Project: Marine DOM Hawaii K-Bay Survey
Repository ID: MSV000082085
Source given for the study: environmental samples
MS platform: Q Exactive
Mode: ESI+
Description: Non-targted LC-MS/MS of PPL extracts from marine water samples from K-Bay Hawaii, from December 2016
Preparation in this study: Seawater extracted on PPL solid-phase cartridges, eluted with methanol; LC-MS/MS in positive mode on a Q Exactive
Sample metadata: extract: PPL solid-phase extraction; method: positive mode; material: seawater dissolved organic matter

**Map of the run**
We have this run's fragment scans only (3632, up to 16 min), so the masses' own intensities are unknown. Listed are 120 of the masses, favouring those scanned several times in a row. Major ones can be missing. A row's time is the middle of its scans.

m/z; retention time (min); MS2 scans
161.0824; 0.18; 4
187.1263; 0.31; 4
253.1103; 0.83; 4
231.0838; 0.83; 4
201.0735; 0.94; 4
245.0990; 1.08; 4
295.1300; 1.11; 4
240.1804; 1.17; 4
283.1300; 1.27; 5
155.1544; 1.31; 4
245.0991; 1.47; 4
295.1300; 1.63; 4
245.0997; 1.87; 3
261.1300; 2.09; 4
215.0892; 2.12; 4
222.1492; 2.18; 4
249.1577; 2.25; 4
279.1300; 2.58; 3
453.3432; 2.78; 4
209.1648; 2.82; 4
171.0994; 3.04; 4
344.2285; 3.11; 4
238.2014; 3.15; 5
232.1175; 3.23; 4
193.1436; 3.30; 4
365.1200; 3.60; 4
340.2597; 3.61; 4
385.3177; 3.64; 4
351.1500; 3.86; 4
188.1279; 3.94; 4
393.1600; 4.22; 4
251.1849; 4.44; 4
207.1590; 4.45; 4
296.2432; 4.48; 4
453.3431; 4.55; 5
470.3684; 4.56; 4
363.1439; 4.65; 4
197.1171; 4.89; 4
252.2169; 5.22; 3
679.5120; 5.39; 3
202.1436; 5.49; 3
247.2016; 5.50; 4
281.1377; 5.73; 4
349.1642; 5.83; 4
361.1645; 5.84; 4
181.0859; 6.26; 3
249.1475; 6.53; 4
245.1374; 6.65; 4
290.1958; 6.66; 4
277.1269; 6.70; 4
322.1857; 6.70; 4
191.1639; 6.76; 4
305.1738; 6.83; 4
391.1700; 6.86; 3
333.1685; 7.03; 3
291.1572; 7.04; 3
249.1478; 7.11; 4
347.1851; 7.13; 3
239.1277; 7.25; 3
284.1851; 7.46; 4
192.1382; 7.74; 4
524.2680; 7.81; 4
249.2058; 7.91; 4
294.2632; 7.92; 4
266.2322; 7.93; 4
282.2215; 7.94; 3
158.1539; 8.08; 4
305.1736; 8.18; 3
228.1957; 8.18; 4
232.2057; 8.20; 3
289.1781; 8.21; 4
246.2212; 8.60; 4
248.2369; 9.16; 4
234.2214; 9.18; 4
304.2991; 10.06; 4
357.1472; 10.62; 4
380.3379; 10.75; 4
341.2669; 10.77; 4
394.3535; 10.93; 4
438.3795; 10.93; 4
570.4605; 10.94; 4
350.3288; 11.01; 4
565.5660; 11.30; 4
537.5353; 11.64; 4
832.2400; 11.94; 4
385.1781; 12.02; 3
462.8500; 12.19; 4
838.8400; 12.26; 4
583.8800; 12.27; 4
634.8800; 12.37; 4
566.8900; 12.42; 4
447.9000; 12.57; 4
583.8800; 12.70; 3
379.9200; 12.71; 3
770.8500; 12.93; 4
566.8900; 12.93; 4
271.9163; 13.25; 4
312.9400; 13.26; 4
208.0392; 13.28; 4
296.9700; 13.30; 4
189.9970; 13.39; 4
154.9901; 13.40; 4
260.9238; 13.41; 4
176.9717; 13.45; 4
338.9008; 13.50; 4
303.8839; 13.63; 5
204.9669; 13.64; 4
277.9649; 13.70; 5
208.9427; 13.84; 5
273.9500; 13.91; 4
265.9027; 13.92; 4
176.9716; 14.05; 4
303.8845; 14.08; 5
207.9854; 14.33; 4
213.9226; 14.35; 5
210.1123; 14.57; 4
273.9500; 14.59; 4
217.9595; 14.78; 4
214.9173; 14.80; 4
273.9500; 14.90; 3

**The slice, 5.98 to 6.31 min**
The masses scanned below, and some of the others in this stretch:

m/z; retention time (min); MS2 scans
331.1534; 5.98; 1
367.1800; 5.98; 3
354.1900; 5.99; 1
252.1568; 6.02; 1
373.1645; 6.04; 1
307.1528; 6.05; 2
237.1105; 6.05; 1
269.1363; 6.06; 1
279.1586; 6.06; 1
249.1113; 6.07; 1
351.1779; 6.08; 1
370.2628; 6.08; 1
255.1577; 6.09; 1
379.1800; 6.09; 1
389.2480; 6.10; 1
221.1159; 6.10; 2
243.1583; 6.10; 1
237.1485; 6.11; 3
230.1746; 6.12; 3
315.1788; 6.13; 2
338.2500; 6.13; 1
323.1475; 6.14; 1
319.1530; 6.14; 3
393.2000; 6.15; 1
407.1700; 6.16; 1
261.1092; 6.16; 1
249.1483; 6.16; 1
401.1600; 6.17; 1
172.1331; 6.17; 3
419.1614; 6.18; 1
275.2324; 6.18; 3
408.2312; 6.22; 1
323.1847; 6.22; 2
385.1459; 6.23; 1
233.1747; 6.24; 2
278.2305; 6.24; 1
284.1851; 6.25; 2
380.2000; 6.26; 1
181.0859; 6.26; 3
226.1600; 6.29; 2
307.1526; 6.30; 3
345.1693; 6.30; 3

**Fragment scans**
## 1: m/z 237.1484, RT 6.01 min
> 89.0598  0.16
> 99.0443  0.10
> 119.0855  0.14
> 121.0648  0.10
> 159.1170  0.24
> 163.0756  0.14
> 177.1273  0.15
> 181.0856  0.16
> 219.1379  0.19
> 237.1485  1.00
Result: C14H21O3+; most likely C14H20O3 as [M+H]+. No structure assigned.
Fragment ions:
99.0443 = C5H7O2+
119.0855 = C9H11+
121.0648 = C8H9O+
159.1170 = C12H15+ (C2H6O3 lost)
163.0756 = C10H11O2+ (C4H10O lost)
177.1273 = C12H17O+ (C2H4O2 lost)
181.0856 = C10H13O3+ (C4H8 lost)
219.1379 = C14H19O2+ (H2O lost)
237.1485 = C14H21O3+ precursor

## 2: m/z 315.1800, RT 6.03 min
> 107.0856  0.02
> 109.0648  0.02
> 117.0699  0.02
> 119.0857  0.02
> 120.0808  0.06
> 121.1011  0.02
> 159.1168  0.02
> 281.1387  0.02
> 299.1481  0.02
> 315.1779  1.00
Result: Low-mass fragments fit 121.1011 C9H13+, 120.0808 C8H10N+, 119.0857 C9H11+, 117.0699 C9H9+, 107.0856 C8H11+.

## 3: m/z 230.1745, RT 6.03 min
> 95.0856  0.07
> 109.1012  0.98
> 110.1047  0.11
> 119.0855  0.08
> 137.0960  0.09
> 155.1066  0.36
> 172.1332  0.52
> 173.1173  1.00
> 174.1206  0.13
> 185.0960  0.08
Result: The ion is C12H24NO3+.
Fragment ions:
95.0856 = C7H11+
109.1012 = C8H13+
119.0855 = C9H11+
137.0960 = C9H13O+
155.1066 = C9H15O2+ (C3H9NO lost)
172.1332 = C9H18NO2+ (C3H6O lost)
173.1173 = C9H17O3+ (C3H7N lost)

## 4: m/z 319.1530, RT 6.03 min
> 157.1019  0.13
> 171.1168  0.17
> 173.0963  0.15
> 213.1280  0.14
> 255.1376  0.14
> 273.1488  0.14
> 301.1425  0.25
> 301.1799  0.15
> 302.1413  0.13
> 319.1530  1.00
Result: Losses from the precursor: H2O to 301.1425, CH2O2 to 273.1488, CH2O2 + H2O to 255.1376, C6H10O4 to 173.0963. Low-mass fragments fit 171.1168 C13H15+, 157.1019 C12H13+.

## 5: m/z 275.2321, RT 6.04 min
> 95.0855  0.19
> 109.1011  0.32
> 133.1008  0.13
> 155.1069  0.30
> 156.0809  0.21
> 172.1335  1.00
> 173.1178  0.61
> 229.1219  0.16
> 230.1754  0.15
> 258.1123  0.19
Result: Losses from the precursor: C2H7N to 230.1754.

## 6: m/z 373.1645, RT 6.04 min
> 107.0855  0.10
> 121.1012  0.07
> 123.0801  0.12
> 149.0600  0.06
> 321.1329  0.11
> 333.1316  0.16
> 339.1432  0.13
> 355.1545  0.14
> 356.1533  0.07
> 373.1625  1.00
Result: Tentative composition C21H25O6+.
Fragment ions:
107.0855 = C8H11+
121.1012 = C9H13+
123.0801 = C8H11O+
149.0600 = C9H9O2+
321.1329 = C17H21O6+ (C4H4 lost)
333.1316 = C18H21O6+ (C3H4 lost)
355.1545 = C21H23O5+ (H2O lost)
373.1625 = C21H25O6+ precursor

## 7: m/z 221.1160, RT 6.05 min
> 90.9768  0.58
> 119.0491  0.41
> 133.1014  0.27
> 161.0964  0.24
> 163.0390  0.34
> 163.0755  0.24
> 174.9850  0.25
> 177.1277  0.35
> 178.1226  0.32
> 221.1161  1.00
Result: Tentative composition C13H17O3+. This scan alone may not settle the call.
Fragment ions:
119.0491 = C8H7O+
133.1014 = C10H13+ (C3H4O3 lost)
161.0964 = C11H13O+ (C2H4O2 lost)
163.0390 = C9H7O3+ (C4H10 lost)
163.0755 = C10H11O2+ (C3H6O lost)
177.1277 = C12H17O+ (CO2 lost)
221.1161 = C13H17O3+ precursor

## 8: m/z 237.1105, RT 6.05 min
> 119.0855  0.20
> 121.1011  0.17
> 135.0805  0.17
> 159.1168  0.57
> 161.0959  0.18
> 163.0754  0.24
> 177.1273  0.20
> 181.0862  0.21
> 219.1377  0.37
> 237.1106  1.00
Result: Tentative composition C13H17O4+. The call may need more than this one scan.
Fragment ions:
119.0855 = C9H11+
121.1011 = C9H13+
135.0805 = C9H11O+
159.1168 = C12H15+ (CH2O4 lost)
161.0959 = C11H13O+ (C2H4O3 lost)
163.0754 = C10H11O2+ (C3H6O2 lost)
181.0862 = C10H13O3+ (C3H4O lost)
237.1106 = C13H17O4+ precursor

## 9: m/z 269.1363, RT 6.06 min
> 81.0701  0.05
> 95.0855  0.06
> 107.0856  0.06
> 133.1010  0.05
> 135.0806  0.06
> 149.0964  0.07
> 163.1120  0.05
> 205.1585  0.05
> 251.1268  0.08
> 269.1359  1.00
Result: Losses from the precursor: H2O to 251.1268. Candidate ion formulas, none certain: C14H21O5+, score 0.83; C12H22NaO5+, score 0.08. Under C14H21O5+: assigned product ions: 251.1268 C14H19O4+, 163.1120 C11H15O+, 149.0964 C10H13O+, 135.0806 C9H11O+, 133.1010 C10H13+, 107.0856 C8H11+, 95.0855 C7H11+, 81.0701 C6H9+.

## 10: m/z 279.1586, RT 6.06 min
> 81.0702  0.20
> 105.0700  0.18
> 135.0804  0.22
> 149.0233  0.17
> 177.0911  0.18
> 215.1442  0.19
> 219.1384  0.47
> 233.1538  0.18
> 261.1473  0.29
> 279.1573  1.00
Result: C16H23O4+; most likely C16H22O4 as [M+H]+. No structure assigned.
Fragment ions:
81.0702 = C6H9+
105.0700 = C8H9+
135.0804 = C9H11O+
149.0233 = C8H5O3+
177.0911 = C11H13O2+
215.1442 = C15H19O+ (CH2O2 + H2O lost)
219.1384 = C14H19O2+ (C2H4O2 lost)
233.1538 = C15H21O2+ (CH2O2 lost)
261.1473 = C16H21O3+ (H2O lost)
279.1573 = C16H23O4+ precursor

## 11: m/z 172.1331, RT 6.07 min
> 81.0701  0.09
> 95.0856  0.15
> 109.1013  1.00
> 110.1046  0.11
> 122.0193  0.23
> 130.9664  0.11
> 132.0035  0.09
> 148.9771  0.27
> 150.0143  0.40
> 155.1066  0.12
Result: C9H18NO2+; most likely C9H14O2 as [M+NH4]+. No structure assigned.
Fragment ions:
81.0701 = C6H9+ (C3H9NO2 lost)
95.0856 = C7H11+ (C2H7NO2 lost)
109.1013 = C8H13+ (CH5NO2 lost)
155.1066 = C9H15O2+ (NH3 lost)

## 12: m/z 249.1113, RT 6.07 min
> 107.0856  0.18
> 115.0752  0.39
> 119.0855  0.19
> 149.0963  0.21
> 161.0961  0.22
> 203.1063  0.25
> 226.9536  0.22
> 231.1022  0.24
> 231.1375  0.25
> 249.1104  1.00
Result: C12H18NaO4+; most likely C12H18O4 as [M+Na]+. No structure assigned.
Fragment ions:
107.0856 = C8H11+
115.0752 = C6H11O2+
119.0855 = C9H11+
149.0963 = C10H13O+
161.0961 = C11H13O+
249.1104 = C12H18NaO4+ precursor

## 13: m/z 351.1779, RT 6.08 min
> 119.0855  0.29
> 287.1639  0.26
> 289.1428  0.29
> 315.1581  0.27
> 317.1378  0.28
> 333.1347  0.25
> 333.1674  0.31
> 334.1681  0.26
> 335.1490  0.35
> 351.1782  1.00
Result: C19H27O6+; most likely C19H26O6 as [M+H]+. No structure assigned. This scan alone may not settle the call.
Fragment ions:
119.0855 = C9H11+
287.1639 = C18H23O3+ (CH2O2 + H2O lost)
289.1428 = C17H21O4+ (C2H6O2 lost)
315.1581 = C19H23O4+ (2 H2O lost)
317.1378 = C18H21O5+
335.1490 = C18H23O6+ (CH4 lost)
351.1782 = C19H27O6+ precursor

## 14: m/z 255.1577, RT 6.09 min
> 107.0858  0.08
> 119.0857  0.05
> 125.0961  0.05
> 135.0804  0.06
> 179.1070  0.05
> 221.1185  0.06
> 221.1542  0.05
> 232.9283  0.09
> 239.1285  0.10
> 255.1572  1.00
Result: Tentative composition C14H23O4+. Another ion of the same compound would help confirm this.
Fragment ions:
107.0858 = C8H11+
119.0857 = C9H11+
125.0961 = C8H13O+
135.0804 = C9H11O+
179.1070 = C11H15O2+ (C3H8O2 lost)
221.1185 = C13H17O3+
239.1285 = C13H19O4+ (CH4 lost)
255.1572 = C14H23O4+ precursor

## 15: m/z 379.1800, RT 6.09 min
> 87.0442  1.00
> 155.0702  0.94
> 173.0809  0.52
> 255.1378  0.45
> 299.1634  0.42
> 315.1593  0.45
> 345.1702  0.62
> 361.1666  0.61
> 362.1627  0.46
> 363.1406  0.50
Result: Low-mass fragments fit 87.0442 C4H7O2+.

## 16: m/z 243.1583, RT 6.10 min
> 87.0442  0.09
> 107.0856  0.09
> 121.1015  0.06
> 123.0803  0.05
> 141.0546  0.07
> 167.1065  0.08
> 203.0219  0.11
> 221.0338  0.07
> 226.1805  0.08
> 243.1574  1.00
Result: Tentative composition C13H23O4+.
Fragment ions:
87.0442 = C4H7O2+
107.0856 = C8H11+
121.1015 = C9H13+
123.0803 = C8H11O+
141.0546 = C7H9O3+
167.1065 = C10H15O2+ (C3H8O2 lost)
243.1574 = C13H23O4+ precursor

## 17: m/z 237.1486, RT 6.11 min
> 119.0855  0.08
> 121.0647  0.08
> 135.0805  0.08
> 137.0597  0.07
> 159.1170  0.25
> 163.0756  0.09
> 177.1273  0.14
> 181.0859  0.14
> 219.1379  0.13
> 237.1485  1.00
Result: The ion is C14H21O3+.
Fragment ions:
119.0855 = C9H11+
121.0647 = C8H9O+
135.0805 = C9H11O+
137.0597 = C8H9O2+
159.1170 = C12H15+ (C2H6O3 lost)
163.0756 = C10H11O2+ (C4H10O lost)
177.1273 = C12H17O+ (C2H4O2 lost)
181.0859 = C10H13O3+ (C4H8 lost)
219.1379 = C14H19O2+ (H2O lost)
237.1485 = C14H21O3+ precursor

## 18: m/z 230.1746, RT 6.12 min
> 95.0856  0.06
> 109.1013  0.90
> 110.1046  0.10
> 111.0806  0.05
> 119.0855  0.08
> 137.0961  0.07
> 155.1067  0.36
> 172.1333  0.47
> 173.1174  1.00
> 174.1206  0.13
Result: The ion is C12H24NO3+.
Fragment ions:
95.0856 = C7H11+
109.1013 = C8H13+
111.0806 = C7H11O+
119.0855 = C9H11+
137.0961 = C9H13O+
155.1067 = C9H15O2+ (C3H9NO lost)
172.1333 = C9H18NO2+ (C3H6O lost)
173.1174 = C9H17O3+ (C3H7N lost)

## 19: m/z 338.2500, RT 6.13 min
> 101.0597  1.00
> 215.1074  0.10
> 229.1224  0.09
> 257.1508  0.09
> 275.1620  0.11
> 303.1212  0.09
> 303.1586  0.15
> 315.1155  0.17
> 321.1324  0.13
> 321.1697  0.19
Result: Unassigned.

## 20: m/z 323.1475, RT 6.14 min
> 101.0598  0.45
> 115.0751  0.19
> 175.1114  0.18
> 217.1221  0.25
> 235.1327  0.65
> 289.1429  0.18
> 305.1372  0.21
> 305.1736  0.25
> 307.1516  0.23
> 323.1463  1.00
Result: Losses from the precursor: H2O to 305.1372. Candidate ion formulas, none certain: C17H23O6+, score 0.80. Top candidate: [M+H]+ of C17H22O6. Under C17H23O6+: fragments: 305.1372 C17H21O5+, 235.1327 C14H19O3+, 217.1221 C14H17O2+, 175.1114 C12H15O+, 115.0751 C6H11O2+, 101.0598 C5H9O2+.

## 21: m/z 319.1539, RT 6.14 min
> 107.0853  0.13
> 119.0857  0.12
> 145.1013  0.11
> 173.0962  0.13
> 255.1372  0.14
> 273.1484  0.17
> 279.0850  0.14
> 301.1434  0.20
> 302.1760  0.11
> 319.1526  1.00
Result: C18H23O5+; most likely C18H22O5 as [M+H]+. No structure assigned.
Fragment ions:
107.0853 = C8H11+
119.0857 = C9H11+
145.1013 = C11H13+
173.0962 = C12H13O+
255.1372 = C17H19O2+ (CH2O2 + H2O lost)
273.1484 = C17H21O3+ (CH2O2 lost)
301.1434 = C18H21O4+ (H2O lost)
319.1526 = C18H23O5+ precursor
Chance of each structure for C18H22O5 [M+H]+:
0.06 3-hydroxy-5,17-dioxo-4,5-secoestra-2,10-diene-3-oic acid, CC12CCC3C(=CC=C(O)C(=O)O)C(=O)CCC3C1CCC2=O
0.05 Laurycolactone A, CC1=CC(=O)C2(C)C1CC(=O)C1(C)C3C(=O)OC(C3C)C(O)C21
0.89 not listed

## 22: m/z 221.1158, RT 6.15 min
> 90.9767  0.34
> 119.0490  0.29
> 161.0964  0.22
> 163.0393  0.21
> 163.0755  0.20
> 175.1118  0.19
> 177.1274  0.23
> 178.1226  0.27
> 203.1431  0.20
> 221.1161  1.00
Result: Tentative composition C13H17O3+. This scan alone may not settle the call.
Fragment ions:
119.0490 = C8H7O+
161.0964 = C11H13O+ (C2H4O2 lost)
163.0393 = C9H7O3+ (C4H10 lost)
163.0755 = C10H11O2+ (C3H6O lost)
175.1118 = C12H15O+ (CH2O2 lost)
177.1274 = C12H17O+ (CO2 lost)
221.1161 = C13H17O3+ precursor

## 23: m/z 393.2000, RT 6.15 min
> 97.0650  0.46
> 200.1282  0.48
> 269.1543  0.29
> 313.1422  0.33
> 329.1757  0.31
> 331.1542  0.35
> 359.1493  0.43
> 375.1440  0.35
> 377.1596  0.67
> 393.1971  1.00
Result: No confident match or formula.

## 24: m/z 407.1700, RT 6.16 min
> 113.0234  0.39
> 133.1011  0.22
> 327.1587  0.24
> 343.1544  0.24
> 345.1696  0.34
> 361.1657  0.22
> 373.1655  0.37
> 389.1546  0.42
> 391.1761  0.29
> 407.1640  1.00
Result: Losses from the precursor: CH2O2 to 361.1657, CH2O2 + H2O to 343.1544. Low-mass fragments fit 133.1011 C10H13+, 113.0234 C5H5O3+.

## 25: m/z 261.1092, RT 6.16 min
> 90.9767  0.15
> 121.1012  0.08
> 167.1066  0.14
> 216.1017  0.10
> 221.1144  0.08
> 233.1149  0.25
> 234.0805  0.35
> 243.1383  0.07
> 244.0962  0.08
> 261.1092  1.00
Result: Tentative composition C13H18NaO4+.

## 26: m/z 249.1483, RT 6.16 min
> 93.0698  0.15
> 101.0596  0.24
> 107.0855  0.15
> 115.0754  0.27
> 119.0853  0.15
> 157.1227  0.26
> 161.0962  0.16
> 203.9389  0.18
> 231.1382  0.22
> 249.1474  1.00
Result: The ion is C15H21O3+.
Fragment ions:
93.0698 = C7H9+
101.0596 = C5H9O2+
107.0855 = C8H11+
115.0754 = C6H11O2+
119.0853 = C9H11+
157.1227 = C9H17O2+ (C6H4O lost)
161.0962 = C11H13O+ (C4H8O2 lost)
231.1382 = C15H19O2+ (H2O lost)
249.1474 = C15H21O3+ precursor

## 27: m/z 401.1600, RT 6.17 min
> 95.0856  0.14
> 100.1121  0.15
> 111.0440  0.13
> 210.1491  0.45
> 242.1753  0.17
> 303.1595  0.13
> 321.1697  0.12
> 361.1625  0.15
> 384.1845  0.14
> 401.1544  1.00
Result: Low-mass fragments fit 100.1121 C6H14N+, 95.0856 C7H11+.

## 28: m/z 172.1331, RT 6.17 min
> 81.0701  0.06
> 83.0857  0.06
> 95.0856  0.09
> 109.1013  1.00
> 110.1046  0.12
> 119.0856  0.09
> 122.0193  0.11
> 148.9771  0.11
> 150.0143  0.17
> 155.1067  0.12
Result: C9H18NO2+; most likely C9H14O2 as [M+NH4]+. No structure assigned.
Fragment ions:
81.0701 = C6H9+ (C3H9NO2 lost)
83.0857 = C6H11+ (C3H7NO2 lost)
95.0856 = C7H11+ (C2H7NO2 lost)
109.1013 = C8H13+ (CH5NO2 lost)
119.0856 = C9H11+ (2 H2O + NH3 lost)
155.1067 = C9H15O2+ (NH3 lost)

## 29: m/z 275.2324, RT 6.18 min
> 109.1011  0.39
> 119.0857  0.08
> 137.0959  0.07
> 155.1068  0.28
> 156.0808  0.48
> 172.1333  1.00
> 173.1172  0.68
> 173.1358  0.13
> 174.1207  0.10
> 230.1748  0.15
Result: Losses from the precursor: C2H7N to 230.1748.

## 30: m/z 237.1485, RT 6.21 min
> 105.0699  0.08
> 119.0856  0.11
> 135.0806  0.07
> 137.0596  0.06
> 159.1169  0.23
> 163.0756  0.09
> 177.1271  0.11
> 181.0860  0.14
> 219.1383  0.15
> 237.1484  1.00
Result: C14H21O3+; most likely C14H20O3 as [M+H]+. No structure assigned.
Fragment ions:
105.0699 = C8H9+
119.0856 = C9H11+
135.0806 = C9H11O+
137.0596 = C8H9O2+
159.1169 = C12H15+ (C2H6O3 lost)
163.0756 = C10H11O2+ (C4H10O lost)
177.1271 = C12H17O+ (C2H4O2 lost)
181.0860 = C10H13O3+ (C4H8 lost)
219.1383 = C14H19O2+ (H2O lost)
237.1484 = C14H21O3+ precursor

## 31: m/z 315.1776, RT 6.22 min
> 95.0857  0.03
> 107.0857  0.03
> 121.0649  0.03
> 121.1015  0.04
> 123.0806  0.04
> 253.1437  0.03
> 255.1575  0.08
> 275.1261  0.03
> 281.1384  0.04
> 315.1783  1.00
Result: Tentative composition C14H28NaO6+.
Fragment ions:
95.0857 = C7H11+
107.0857 = C8H11+
121.0649 = C8H9O+
121.1015 = C9H13+
123.0806 = C8H11O+
255.1575 = C12H24NaO4+ (C2H4O2 lost)
315.1783 = C14H28NaO6+ precursor

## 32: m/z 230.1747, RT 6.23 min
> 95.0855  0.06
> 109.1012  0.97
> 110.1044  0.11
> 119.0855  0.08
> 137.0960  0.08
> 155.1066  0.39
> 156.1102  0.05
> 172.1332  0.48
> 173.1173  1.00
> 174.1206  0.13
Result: The ion is C12H24NO3+.
Fragment ions:
95.0855 = C7H11+
109.1012 = C8H13+
119.0855 = C9H11+
137.0960 = C9H13O+
155.1066 = C9H15O2+ (C3H9NO lost)
172.1332 = C9H18NO2+ (C3H6O lost)
173.1173 = C9H17O3+ (C3H7N lost)

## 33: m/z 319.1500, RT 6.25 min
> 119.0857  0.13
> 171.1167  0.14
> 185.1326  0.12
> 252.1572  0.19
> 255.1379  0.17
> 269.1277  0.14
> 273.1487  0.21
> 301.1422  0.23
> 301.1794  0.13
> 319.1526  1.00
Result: Low-mass fragments fit 119.0857 C9H11+.

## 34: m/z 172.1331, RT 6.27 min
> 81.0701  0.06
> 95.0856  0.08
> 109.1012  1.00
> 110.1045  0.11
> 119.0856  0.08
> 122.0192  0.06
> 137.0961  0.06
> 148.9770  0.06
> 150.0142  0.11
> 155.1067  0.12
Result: C9H18NO2+; most likely C9H14O2 as [M+NH4]+. No structure assigned.
Fragment ions:
81.0701 = C6H9+ (C3H9NO2 lost)
95.0856 = C7H11+ (C2H7NO2 lost)
109.1012 = C8H13+ (CH5NO2 lost)
119.0856 = C9H11+ (2 H2O + NH3 lost)
137.0961 = C9H13O+ (H2O + NH3 lost)
155.1067 = C9H15O2+ (NH3 lost)

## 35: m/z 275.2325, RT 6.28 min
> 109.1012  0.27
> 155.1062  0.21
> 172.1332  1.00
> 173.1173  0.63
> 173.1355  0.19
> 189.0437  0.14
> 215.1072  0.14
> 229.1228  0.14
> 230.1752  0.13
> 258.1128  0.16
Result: Losses from the precursor: C2H7N to 230.1752. Candidate ion formulas, none certain: C14H31N2O3+, score 0.11.

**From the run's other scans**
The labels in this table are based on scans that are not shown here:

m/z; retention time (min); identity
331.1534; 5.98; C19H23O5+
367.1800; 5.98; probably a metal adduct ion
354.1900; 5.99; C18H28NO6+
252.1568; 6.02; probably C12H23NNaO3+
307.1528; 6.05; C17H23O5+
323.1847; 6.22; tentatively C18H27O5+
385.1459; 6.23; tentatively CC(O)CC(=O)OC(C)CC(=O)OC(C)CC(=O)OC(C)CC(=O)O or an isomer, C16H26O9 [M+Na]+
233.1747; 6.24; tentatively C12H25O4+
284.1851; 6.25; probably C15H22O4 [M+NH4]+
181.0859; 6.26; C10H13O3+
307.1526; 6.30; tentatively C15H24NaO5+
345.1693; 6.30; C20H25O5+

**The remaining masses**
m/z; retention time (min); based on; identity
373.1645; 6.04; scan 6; tentatively C21H25O6+
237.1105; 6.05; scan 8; tentatively C13H17O4+
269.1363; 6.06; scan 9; not assigned
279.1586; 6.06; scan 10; probably C16H22O4 [M+H]+
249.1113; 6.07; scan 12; probably C12H18O4 [M+Na]+
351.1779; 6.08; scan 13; probably C19H26O6 [M+H]+
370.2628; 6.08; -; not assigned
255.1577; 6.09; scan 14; tentatively C14H23O4+
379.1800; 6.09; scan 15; not assigned
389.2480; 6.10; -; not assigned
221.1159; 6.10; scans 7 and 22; tentatively C13H17O3+
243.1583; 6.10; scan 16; tentatively C13H23O4+
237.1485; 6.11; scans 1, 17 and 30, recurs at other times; probably C14H20O3 [M+H]+ (perhaps background, or a peak's tail)
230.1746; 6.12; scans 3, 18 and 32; C12H24NO3+
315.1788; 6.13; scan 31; tentatively C14H28NaO6+
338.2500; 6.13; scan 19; not assigned
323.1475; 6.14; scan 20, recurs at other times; not assigned (perhaps background, or a peak's tail)
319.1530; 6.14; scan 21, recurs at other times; probably C18H22O5 [M+H]+ (perhaps background, or a peak's tail)
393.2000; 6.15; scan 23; not assigned
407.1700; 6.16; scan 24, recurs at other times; not assigned (perhaps background, or a peak's tail)
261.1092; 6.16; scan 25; tentatively C13H18NaO4+
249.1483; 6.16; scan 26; C15H21O3+
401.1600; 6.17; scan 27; not assigned
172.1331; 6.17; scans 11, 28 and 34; probably C9H14O2 [M+NH4]+
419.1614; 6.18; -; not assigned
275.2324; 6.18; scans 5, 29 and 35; not assigned
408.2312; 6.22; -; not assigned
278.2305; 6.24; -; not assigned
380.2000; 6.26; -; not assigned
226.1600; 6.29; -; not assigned